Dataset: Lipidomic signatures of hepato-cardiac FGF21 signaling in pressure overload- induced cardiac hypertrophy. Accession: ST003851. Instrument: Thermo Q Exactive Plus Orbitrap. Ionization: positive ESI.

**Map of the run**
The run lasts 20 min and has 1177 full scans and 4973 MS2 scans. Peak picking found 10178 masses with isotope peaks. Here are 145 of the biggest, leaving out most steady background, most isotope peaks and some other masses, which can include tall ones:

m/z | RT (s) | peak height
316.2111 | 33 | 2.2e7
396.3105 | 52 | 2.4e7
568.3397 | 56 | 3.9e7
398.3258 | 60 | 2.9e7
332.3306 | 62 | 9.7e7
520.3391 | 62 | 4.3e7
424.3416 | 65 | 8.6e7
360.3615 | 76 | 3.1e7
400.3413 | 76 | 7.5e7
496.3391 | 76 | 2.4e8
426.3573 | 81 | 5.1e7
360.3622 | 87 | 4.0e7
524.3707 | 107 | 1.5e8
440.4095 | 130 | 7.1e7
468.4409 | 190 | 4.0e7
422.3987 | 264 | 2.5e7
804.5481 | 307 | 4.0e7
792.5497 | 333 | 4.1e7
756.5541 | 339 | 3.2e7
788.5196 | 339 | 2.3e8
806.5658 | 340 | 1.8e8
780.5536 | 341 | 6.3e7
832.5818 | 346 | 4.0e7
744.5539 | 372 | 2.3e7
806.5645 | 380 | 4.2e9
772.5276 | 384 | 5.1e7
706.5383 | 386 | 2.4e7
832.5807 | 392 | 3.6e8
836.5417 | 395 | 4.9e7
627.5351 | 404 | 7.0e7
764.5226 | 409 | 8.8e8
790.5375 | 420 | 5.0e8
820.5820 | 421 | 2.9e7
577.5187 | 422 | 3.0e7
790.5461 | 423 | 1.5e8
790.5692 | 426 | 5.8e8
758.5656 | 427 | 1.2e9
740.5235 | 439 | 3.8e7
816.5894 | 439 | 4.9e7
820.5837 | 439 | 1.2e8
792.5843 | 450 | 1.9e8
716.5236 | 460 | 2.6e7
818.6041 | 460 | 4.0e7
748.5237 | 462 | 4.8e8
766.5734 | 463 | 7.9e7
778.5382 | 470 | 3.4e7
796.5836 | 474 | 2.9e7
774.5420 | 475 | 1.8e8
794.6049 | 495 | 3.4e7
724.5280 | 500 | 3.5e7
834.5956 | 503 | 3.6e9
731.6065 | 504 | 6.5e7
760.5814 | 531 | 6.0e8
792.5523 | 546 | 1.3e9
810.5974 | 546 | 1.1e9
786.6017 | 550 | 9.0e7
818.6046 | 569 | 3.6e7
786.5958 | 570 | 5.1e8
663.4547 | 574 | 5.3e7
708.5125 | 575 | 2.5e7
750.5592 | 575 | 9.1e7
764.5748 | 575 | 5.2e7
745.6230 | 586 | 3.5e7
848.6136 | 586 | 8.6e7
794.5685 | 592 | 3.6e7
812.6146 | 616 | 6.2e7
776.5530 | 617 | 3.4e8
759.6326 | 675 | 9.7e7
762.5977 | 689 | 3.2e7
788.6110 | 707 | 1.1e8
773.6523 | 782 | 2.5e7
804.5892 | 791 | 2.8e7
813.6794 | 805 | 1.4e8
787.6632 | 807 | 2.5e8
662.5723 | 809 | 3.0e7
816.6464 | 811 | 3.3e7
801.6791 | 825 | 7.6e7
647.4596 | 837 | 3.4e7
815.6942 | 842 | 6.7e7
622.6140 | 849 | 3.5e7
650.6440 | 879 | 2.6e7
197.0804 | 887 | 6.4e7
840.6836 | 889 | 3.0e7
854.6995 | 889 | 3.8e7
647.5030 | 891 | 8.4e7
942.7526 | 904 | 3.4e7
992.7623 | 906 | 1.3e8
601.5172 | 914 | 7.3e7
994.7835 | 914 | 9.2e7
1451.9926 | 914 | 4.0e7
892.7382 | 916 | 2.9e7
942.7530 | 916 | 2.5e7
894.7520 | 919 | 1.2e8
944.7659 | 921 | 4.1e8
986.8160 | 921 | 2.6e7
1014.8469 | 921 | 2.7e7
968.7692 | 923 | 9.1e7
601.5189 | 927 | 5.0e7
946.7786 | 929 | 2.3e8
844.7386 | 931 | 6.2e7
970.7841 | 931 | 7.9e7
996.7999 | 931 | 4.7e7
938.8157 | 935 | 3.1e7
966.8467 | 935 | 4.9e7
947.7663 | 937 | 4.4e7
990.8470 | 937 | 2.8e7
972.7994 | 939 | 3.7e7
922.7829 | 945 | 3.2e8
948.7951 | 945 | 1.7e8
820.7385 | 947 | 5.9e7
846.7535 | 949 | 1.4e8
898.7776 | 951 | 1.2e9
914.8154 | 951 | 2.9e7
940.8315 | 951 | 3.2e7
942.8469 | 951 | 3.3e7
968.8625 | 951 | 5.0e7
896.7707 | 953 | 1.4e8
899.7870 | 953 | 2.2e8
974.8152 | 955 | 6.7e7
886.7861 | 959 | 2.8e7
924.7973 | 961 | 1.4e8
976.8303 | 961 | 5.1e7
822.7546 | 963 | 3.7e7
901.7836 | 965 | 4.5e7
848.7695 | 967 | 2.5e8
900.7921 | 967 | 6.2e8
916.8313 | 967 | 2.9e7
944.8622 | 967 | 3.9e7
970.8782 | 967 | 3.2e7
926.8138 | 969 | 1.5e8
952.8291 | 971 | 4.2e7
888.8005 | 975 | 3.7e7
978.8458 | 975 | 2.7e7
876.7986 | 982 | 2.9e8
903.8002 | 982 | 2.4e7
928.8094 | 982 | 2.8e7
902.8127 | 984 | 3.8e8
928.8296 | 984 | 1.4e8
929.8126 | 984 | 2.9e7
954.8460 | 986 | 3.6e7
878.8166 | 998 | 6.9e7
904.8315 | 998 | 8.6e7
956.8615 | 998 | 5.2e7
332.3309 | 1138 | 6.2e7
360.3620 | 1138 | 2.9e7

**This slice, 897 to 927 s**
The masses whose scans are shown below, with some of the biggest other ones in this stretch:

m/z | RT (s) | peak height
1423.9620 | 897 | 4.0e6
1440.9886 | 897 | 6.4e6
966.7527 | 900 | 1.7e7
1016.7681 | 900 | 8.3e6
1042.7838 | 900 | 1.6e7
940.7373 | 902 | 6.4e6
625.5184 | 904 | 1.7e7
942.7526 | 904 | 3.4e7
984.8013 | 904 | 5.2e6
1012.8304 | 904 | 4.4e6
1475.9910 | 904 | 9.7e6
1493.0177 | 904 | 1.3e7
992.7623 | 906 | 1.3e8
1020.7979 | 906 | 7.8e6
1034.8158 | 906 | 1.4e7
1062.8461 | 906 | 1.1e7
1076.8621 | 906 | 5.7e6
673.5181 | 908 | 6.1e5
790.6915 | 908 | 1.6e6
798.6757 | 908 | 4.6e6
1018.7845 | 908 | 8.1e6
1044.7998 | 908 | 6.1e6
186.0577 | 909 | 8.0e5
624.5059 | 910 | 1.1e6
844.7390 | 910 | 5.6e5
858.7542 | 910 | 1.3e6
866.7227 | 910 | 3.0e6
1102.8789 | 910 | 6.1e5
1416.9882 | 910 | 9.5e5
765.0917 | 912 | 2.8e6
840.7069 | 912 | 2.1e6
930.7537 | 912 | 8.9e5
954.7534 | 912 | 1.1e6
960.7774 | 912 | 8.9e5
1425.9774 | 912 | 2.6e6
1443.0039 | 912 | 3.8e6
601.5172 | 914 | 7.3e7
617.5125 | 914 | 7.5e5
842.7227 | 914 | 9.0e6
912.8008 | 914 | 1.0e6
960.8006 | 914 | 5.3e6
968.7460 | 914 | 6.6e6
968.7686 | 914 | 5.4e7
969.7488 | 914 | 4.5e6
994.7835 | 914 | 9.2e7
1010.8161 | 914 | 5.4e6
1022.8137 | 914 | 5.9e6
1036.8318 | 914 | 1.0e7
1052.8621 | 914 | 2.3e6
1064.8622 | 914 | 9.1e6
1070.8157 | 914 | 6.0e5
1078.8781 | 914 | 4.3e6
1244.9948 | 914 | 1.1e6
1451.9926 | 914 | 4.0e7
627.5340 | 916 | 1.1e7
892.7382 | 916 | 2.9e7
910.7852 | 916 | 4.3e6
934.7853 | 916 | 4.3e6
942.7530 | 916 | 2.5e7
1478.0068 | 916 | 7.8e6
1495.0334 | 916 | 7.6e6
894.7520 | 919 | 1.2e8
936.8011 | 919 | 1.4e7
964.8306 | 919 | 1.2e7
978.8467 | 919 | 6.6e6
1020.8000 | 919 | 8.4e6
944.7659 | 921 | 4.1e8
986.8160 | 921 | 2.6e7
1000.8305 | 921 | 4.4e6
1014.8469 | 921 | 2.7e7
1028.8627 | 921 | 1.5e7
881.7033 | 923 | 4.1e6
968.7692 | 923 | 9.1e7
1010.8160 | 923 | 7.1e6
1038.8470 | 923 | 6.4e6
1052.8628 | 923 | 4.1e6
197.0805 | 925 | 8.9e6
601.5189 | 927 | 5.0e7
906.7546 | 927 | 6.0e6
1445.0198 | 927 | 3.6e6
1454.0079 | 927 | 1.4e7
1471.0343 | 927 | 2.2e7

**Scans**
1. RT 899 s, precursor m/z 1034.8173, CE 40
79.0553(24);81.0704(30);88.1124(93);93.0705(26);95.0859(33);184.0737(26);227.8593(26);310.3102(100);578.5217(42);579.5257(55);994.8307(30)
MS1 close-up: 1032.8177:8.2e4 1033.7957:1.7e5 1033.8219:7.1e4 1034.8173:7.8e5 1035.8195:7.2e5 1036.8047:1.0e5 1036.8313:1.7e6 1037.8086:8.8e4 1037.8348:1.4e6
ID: Small ions: 95.0859 C7H11+, 93.0705 C7H9+, 88.1124 C5H14N+, 81.0704 C6H9+, 79.0553 C6H7+. No confident formula. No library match.

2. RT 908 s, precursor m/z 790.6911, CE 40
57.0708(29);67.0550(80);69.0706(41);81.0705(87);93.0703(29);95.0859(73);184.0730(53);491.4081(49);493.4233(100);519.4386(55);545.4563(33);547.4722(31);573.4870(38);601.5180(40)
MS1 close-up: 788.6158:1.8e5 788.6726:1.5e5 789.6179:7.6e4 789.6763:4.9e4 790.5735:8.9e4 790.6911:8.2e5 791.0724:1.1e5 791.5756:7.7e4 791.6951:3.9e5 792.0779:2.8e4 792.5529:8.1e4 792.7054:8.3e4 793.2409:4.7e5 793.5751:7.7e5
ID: The ion is best explained as C49H92NO6+.
Peak formulas, by exact mass:
  57.0708 C4H9+
  67.0550 C5H7+
  69.0706 C5H9+
  81.0705 C6H9+
  93.0703 C7H9+
  95.0859 C7H11+
  491.4081 C31H55O4+
  545.4563 C35H61O4+
  547.4722 C35H63O4+
  573.4870 C37H65O4+
  601.5180 C39H69O4+

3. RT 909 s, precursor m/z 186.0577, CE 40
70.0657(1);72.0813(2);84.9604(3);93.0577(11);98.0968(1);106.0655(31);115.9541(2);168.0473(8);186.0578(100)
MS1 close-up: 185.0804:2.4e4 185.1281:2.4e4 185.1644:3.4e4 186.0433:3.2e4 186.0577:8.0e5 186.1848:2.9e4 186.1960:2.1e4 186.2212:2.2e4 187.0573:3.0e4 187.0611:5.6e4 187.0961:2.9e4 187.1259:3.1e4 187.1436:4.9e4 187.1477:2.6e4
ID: Tentative composition C8H12NO2S+. The call may need more than this one scan.
Peak formulas, by exact mass:
  72.0813 C4H10N+
  93.0577 C6H7N+•
  98.0968 C6H12N+ (C2O2S lost)
  106.0655 C7H8N+ (CH4O2S lost)
  168.0473 C8H10NOS+ (H2O lost)
  186.0578 C8H12NO2S+ precursor

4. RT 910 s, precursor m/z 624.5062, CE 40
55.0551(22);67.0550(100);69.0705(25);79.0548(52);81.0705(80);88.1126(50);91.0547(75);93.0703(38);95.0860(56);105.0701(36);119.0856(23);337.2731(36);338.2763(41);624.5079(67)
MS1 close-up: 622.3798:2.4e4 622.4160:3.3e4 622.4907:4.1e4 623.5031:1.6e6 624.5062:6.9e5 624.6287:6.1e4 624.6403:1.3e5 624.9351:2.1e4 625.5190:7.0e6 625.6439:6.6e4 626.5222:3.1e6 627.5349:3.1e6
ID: Tentative composition C41H67O4+.

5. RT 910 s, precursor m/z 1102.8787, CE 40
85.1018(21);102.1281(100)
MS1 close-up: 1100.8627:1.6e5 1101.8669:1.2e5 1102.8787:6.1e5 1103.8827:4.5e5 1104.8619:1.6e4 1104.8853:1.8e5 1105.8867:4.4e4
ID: Small ions: 102.1281 C6H16N+, 85.1018 C6H13+. No confident formula. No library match.

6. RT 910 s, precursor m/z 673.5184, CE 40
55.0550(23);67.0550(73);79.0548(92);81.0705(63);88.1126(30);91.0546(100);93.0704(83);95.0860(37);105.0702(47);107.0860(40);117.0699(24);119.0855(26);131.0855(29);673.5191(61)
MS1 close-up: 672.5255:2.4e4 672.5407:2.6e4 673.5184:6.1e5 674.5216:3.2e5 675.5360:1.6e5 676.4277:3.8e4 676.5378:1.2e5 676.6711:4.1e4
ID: Tentative composition C45H69O4+.
Peak formulas, by exact mass:
  55.0550 C4H7+
  67.0550 C5H7+
  79.0548 C6H7+
  81.0705 C6H9+
  91.0546 C7H7+
  93.0704 C7H9+
  95.0860 C7H11+
  105.0702 C8H9+
  107.0860 C8H11+
  117.0699 C9H9+
  119.0855 C9H11+
  131.0855 C10H11+
  673.5191 C45H69O4+ precursor

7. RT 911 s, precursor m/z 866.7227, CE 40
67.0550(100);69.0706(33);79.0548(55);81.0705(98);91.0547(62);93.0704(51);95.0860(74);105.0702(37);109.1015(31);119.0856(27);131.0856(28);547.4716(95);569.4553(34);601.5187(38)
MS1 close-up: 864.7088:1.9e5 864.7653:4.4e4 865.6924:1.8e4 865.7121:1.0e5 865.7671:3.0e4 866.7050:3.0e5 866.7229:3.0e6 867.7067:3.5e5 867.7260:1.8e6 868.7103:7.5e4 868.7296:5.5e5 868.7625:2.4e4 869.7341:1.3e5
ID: triacylglycerol; TG 52:7; C55H92O6; [M+NH4]+.
Peak formulas, by exact mass:
  67.0550 C5H7+
  69.0706 C5H9+
  79.0548 C6H7+
  81.0705 C6H9+
  91.0547 C7H7+
  93.0704 C7H9+
  95.0860 C7H11+
  105.0702 C8H9+
  109.1015 C8H13+
  119.0856 C9H11+
  131.0856 C10H11+
  547.4716 C35H63O4+
  569.4553 C37H61O4+
  601.5187 C39H69O4+

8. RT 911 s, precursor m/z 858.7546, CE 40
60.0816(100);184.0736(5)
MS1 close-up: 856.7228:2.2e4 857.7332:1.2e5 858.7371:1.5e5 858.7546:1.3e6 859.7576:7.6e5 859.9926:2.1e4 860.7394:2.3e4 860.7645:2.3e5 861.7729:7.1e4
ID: Tentative composition C54H100NO6+. The call may need more than this one scan.

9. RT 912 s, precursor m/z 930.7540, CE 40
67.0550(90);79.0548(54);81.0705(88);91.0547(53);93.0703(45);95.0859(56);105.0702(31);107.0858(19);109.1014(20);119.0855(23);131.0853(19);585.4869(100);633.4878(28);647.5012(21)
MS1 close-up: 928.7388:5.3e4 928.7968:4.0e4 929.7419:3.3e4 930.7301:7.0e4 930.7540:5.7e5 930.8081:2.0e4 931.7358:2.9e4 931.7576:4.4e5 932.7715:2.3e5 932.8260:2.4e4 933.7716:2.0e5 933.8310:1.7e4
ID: Tentative composition C60H100NO6+.
Peak formulas, by exact mass:
  67.0550 C5H7+
  79.0548 C6H7+
  81.0705 C6H9+
  91.0547 C7H7+
  93.0703 C7H9+
  95.0859 C7H11+
  105.0702 C8H9+
  107.0858 C8H11+
  109.1014 C8H13+
  119.0855 C9H11+
  131.0853 C10H11+
  585.4869 C38H65O4+
  633.4878 C42H65O4+

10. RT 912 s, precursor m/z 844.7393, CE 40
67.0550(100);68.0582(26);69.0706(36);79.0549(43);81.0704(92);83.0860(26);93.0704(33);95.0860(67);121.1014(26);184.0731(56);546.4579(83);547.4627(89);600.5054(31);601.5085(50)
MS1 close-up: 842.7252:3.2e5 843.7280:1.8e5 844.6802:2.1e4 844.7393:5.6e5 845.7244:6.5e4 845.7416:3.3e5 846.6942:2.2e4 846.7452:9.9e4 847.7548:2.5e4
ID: Small ions: 121.1014 C9H13+, 95.0860 C7H11+, 93.0704 C7H9+, 83.0860 C6H11+, 81.0704 C6H9+, 79.0549 C6H7+, 69.0706 C5H9+, 67.0550 C5H7+. No confident formula. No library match.

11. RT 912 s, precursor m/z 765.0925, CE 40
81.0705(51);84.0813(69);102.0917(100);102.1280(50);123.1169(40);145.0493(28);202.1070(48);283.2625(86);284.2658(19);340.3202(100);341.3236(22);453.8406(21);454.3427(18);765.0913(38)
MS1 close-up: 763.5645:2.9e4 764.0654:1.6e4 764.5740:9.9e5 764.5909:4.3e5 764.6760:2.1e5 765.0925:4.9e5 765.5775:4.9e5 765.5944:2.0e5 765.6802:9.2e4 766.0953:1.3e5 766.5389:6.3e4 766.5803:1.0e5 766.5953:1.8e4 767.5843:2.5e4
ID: Small ions: 123.1169 C9H15+, 102.1280 C6H16N+, 84.0813 C5H10N+, 81.0705 C6H9+. Possible markers: 84.0813 (lysine or pipecolate immonium). No confident formula. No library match. The spectrum may be mixed.

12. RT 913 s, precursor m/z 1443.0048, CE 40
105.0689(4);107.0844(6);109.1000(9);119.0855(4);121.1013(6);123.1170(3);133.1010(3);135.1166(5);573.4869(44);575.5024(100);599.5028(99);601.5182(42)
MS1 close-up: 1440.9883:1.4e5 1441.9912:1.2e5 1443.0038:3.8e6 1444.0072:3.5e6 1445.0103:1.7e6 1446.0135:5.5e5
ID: Tentative composition C79H146NO17P2+. Some main peaks are unassigned, so the spectrum may be mixed.

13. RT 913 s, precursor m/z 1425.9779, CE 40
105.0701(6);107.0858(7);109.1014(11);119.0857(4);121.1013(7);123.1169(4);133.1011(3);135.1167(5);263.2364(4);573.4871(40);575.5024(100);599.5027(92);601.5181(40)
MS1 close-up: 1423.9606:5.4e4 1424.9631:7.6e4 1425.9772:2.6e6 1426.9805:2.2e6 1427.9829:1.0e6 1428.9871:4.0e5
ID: Ion formula C79H143O17P2+; adduct and structure open. Some main peaks are unassigned, so the spectrum may be mixed.

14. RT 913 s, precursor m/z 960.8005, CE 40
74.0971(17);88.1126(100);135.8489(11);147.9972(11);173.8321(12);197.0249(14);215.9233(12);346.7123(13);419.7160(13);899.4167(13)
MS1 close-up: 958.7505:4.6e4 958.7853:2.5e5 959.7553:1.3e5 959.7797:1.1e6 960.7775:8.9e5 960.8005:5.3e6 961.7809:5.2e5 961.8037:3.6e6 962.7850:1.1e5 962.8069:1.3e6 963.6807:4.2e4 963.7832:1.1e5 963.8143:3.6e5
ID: Tentative composition C62H106NO6+.

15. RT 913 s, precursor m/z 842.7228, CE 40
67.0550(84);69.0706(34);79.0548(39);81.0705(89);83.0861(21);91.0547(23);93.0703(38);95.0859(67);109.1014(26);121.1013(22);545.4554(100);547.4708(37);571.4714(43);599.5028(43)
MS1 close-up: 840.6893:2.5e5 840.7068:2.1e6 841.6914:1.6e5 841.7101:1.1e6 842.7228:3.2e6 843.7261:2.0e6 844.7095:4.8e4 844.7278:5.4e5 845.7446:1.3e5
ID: Lipid: TG 50:5 (C53H92O6, [M+NH4]+). Sum composition; the individual chains are not resolved.
Peak formulas, by exact mass:
  67.0550 C5H7+
  69.0706 C5H9+
  79.0548 C6H7+
  81.0705 C6H9+
  83.0861 C6H11+
  91.0547 C7H7+
  93.0703 C7H9+
  95.0859 C7H11+
  109.1014 C8H13+
  121.1013 C9H13+
  545.4554 C35H61O4+
  547.4708 C35H63O4+
  571.4714 C37H63O4+
  599.5028 C39H67O4+

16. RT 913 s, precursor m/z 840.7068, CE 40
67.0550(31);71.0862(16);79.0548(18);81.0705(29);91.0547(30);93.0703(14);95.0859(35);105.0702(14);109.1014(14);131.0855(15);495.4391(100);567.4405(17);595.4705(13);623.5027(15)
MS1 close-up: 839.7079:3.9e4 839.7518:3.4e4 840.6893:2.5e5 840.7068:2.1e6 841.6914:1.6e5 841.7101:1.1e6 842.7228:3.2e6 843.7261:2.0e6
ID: [M+NH4]+ of TG 50:6, C53H90O6 (rule-based lipid annotation). Sum composition; the individual chains are not resolved.
Peak formulas, by exact mass:
  67.0550 C5H7+
  71.0862 C5H11+
  79.0548 C6H7+
  81.0705 C6H9+
  91.0547 C7H7+
  93.0703 C7H9+
  95.0859 C7H11+
  105.0702 C8H9+
  109.1014 C8H13+
  131.0855 C10H11+
  567.4405 C37H59O4+
  595.4705 C39H63O4+
  623.5027 C41H67O4+

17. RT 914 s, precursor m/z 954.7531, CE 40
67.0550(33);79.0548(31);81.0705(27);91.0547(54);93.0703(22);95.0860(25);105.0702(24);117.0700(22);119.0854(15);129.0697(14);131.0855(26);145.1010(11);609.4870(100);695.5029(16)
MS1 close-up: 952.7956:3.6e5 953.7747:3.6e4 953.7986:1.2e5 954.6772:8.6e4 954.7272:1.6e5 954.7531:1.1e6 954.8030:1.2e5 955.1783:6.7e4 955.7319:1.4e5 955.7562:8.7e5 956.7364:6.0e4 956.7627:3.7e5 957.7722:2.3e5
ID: Lipid: TG 59:12 (C62H96O6, [M+NH4]+). Only the total of carbons and double bonds is known.
Peak formulas, by exact mass:
  67.0550 C5H7+
  79.0548 C6H7+
  81.0705 C6H9+
  91.0547 C7H7+
  93.0703 C7H9+
  95.0860 C7H11+
  105.0702 C8H9+
  117.0700 C9H9+
  119.0854 C9H11+
  129.0697 C10H9+
  131.0855 C10H11+
  145.1010 C11H13+
  609.4870 C40H65O4+
  695.5029 C47H67O4+

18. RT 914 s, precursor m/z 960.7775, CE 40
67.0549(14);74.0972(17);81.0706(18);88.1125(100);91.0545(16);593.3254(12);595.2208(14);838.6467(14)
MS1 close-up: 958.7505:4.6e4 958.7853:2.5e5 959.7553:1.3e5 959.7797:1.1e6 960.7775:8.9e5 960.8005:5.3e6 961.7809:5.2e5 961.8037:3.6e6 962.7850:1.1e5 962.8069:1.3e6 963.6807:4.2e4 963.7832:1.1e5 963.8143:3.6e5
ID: Small ions: 91.0545 C7H7+, 88.1125 C5H14N+, 81.0706 C6H9+, 74.0972 C4H12N+, 67.0549 C5H7+. Possible markers: 91.0545 (benzyl or tropylium). No confident formula. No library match. The spectrum may be mixed.

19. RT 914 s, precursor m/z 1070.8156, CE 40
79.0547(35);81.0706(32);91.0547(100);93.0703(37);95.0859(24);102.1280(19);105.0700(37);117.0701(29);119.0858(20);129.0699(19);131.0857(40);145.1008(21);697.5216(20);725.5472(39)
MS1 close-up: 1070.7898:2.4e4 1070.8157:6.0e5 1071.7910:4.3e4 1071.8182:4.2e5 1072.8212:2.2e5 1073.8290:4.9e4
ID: Small ions: 131.0857 C10H11+, 129.0699 C10H9+, 119.0858 C9H11+, 117.0701 C9H9+, 105.0700 C8H9+, 102.1280 C6H16N+, 95.0859 C7H11+, 93.0703 C7H9+, 91.0547 C7H7+, 81.0706 C6H9+, 79.0547 C6H7+. Possible markers: 91.0547 (benzyl or tropylium). No confident formula. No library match.

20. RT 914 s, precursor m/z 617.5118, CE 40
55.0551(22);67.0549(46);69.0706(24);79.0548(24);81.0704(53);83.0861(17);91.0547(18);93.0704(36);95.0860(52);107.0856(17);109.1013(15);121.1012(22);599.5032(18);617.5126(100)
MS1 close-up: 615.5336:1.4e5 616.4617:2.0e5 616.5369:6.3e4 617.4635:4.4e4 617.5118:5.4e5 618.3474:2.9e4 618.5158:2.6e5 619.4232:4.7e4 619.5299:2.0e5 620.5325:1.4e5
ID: Tentative composition C39H69O5+.
Peak formulas, by exact mass:
  55.0551 C4H7+
  67.0549 C5H7+
  69.0706 C5H9+
  79.0548 C6H7+
  81.0704 C6H9+
  83.0861 C6H11+
  91.0547 C7H7+
  93.0704 C7H9+
  95.0860 C7H11+
  107.0856 C8H11+
  109.1013 C8H13+
  121.1012 C9H13+
  599.5032 C39H67O4+ (H2O lost)
  617.5126 C39H69O5+ precursor

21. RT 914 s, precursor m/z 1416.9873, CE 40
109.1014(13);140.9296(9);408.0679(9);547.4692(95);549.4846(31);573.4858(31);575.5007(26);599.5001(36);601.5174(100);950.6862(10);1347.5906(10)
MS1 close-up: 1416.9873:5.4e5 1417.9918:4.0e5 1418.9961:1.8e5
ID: Tentative composition C77H144NO17P2+. Some main peaks are unassigned, so the spectrum may be mixed.

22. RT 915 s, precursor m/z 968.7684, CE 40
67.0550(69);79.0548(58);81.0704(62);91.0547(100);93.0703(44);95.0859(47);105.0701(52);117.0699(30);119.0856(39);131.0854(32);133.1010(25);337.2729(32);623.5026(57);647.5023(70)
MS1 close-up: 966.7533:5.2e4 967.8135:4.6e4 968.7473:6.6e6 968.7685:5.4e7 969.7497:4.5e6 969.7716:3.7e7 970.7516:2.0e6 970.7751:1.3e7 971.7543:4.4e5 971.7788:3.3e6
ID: [M+NH4]+ of TG 60:12, C63H98O6 (rule-based lipid annotation). Sum composition; the individual chains are not resolved.
Peak formulas, by exact mass:
  67.0550 C5H7+
  79.0548 C6H7+
  81.0704 C6H9+
  91.0547 C7H7+
  93.0703 C7H9+
  95.0859 C7H11+
  105.0701 C8H9+
  117.0699 C9H9+
  119.0856 C9H11+
  131.0854 C10H11+
  133.1010 C10H13+
  337.2729 C21H37O3+
  623.5026 C41H67O4+
  647.5023 C43H67O4+

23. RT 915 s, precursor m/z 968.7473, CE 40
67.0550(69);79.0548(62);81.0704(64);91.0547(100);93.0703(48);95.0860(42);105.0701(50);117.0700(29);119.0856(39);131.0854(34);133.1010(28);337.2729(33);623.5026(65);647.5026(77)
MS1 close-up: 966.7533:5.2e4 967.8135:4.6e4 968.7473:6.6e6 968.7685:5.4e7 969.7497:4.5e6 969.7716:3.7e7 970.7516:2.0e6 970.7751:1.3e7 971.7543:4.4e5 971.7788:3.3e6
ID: Small ions: 133.1010 C10H13+, 131.0854 C10H11+, 119.0856 C9H11+, 117.0700 C9H9+, 105.0701 C8H9+, 95.0860 C7H11+, 93.0703 C7H9+, 91.0547 C7H7+, 81.0704 C6H9+, 79.0548 C6H7+, 67.0550 C5H7+. Possible markers: 91.0547 (benzyl or tropylium). No confident formula. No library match. The spectrum may be mixed.

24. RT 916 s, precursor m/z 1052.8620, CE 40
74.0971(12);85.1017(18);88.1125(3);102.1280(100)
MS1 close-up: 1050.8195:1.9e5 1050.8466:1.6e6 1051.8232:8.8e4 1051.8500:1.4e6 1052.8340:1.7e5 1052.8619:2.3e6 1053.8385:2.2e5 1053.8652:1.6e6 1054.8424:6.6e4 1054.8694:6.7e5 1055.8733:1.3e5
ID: Small ions: 102.1280 C6H16N+, 85.1017 C6H13+, 74.0971 C4H12N+. No confident formula. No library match.

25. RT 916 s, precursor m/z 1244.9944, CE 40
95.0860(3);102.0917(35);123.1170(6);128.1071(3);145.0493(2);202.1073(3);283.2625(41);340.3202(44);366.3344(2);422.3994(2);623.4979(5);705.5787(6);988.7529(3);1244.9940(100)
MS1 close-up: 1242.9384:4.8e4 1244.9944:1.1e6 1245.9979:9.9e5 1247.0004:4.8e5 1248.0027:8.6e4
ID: Small ions: 123.1170 C9H15+, 95.0860 C7H11+. No confident formula. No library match.

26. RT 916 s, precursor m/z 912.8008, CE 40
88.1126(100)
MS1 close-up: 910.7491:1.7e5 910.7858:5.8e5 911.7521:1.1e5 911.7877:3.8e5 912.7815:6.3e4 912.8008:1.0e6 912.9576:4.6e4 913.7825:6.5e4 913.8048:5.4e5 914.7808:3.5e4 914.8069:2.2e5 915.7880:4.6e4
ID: Tentative composition C58H106NO6+. Likely class: Glycerolipids.

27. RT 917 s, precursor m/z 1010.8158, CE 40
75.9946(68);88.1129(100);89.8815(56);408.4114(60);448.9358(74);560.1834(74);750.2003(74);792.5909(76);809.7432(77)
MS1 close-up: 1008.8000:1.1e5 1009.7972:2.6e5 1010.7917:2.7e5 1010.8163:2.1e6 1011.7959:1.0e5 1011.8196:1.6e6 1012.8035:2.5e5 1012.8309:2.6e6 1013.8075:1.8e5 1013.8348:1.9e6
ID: Tentative composition C66H108NO6+. This scan alone may not settle the call. Some main peaks are unassigned, so the spectrum may be mixed.

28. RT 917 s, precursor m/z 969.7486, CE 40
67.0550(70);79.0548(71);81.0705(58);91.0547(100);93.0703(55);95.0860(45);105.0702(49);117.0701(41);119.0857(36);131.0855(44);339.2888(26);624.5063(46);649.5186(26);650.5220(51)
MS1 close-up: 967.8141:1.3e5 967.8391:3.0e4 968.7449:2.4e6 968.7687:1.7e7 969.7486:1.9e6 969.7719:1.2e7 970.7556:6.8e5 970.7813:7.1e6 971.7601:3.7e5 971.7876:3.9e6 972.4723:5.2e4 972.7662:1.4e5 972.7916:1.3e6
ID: Small ions: 131.0855 C10H11+, 119.0857 C9H11+, 117.0701 C9H9+, 105.0702 C8H9+, 95.0860 C7H11+, 93.0703 C7H9+, 91.0547 C7H7+, 81.0705 C6H9+, 79.0548 C6H7+, 67.0550 C5H7+. Possible markers: 91.0547 (benzyl or tropylium). No confident formula. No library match. The spectrum may be mixed.

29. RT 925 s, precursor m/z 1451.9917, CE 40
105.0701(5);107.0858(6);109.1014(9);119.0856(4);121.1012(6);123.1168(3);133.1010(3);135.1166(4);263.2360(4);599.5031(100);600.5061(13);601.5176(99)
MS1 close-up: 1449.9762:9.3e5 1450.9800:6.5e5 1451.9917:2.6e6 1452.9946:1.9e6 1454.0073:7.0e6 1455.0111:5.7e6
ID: Ion formula C81H145O17P2+; adduct and structure open. Some main peaks are unassigned, so the spectrum may be mixed.

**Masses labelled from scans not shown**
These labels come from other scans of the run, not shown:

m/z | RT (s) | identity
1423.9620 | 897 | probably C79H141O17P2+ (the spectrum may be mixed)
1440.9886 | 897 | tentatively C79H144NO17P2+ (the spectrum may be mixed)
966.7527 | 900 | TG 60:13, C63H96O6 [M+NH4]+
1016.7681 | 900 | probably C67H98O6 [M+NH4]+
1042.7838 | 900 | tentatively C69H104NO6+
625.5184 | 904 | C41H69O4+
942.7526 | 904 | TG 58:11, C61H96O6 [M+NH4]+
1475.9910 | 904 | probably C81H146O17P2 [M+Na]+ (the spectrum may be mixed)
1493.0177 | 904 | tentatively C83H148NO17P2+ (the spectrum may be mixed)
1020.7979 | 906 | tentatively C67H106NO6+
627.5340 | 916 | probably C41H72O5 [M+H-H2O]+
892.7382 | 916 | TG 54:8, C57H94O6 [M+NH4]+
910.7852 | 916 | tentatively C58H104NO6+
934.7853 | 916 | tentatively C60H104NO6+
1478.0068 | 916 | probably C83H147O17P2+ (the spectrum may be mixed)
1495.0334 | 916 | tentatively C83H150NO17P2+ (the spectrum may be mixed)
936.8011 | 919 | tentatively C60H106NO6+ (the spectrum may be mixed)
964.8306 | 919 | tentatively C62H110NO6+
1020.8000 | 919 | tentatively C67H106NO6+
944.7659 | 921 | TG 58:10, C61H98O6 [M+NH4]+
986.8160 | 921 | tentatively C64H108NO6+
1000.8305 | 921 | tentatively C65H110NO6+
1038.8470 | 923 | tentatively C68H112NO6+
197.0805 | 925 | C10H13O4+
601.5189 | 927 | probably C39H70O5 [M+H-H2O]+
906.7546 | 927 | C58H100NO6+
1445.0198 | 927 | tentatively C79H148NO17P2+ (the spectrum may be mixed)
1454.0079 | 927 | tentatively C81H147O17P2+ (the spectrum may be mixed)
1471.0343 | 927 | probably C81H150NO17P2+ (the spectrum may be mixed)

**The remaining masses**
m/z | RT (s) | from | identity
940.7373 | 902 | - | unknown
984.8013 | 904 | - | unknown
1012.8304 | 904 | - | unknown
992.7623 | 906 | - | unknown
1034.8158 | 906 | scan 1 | unknown
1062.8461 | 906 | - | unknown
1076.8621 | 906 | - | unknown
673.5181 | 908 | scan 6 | tentatively C45H69O4+
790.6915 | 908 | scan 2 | C49H92NO6+
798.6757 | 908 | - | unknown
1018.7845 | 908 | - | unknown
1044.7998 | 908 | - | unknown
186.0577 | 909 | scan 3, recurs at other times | tentatively C8H12NO2S+ (perhaps background, or a peak's tail)
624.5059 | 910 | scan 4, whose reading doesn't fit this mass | unknown
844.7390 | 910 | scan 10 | unknown
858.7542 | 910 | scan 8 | tentatively C54H100NO6+
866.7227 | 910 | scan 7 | TG 52:7, C55H92O6 [M+NH4]+
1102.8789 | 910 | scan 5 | unknown
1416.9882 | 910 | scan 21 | tentatively C77H144NO17P2+ (the spectrum may be mixed)
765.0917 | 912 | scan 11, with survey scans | probably an isotope peak of 764.5905
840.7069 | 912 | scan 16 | TG 50:6, C53H90O6 [M+NH4]+
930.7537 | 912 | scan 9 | tentatively C60H100NO6+
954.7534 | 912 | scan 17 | TG 59:12, C62H96O6 [M+NH4]+
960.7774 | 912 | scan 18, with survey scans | probably an isotope peak of 959.7799
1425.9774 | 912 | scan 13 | probably C79H143O17P2+ (the spectrum may be mixed)
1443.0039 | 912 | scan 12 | tentatively C79H146NO17P2+ (the spectrum may be mixed)
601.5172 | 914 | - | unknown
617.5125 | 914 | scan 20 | tentatively C39H69O5+
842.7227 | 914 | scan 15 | TG 50:5, C53H92O6 [M+NH4]+
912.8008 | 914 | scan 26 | tentatively C58H106NO6+
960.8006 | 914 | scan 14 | tentatively C62H106NO6+
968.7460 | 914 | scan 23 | unknown
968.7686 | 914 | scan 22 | TG 60:12, C63H98O6 [M+NH4]+
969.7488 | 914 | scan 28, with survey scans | probably an isotope peak of 968.7460
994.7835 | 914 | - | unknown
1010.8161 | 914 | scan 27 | tentatively C66H108NO6+ (the spectrum may be mixed)
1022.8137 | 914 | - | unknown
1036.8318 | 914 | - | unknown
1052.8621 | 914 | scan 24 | unknown
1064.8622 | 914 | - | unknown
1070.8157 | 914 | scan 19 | unknown
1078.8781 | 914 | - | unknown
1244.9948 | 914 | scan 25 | unknown
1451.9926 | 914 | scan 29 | probably C81H145O17P2+ (the spectrum may be mixed)
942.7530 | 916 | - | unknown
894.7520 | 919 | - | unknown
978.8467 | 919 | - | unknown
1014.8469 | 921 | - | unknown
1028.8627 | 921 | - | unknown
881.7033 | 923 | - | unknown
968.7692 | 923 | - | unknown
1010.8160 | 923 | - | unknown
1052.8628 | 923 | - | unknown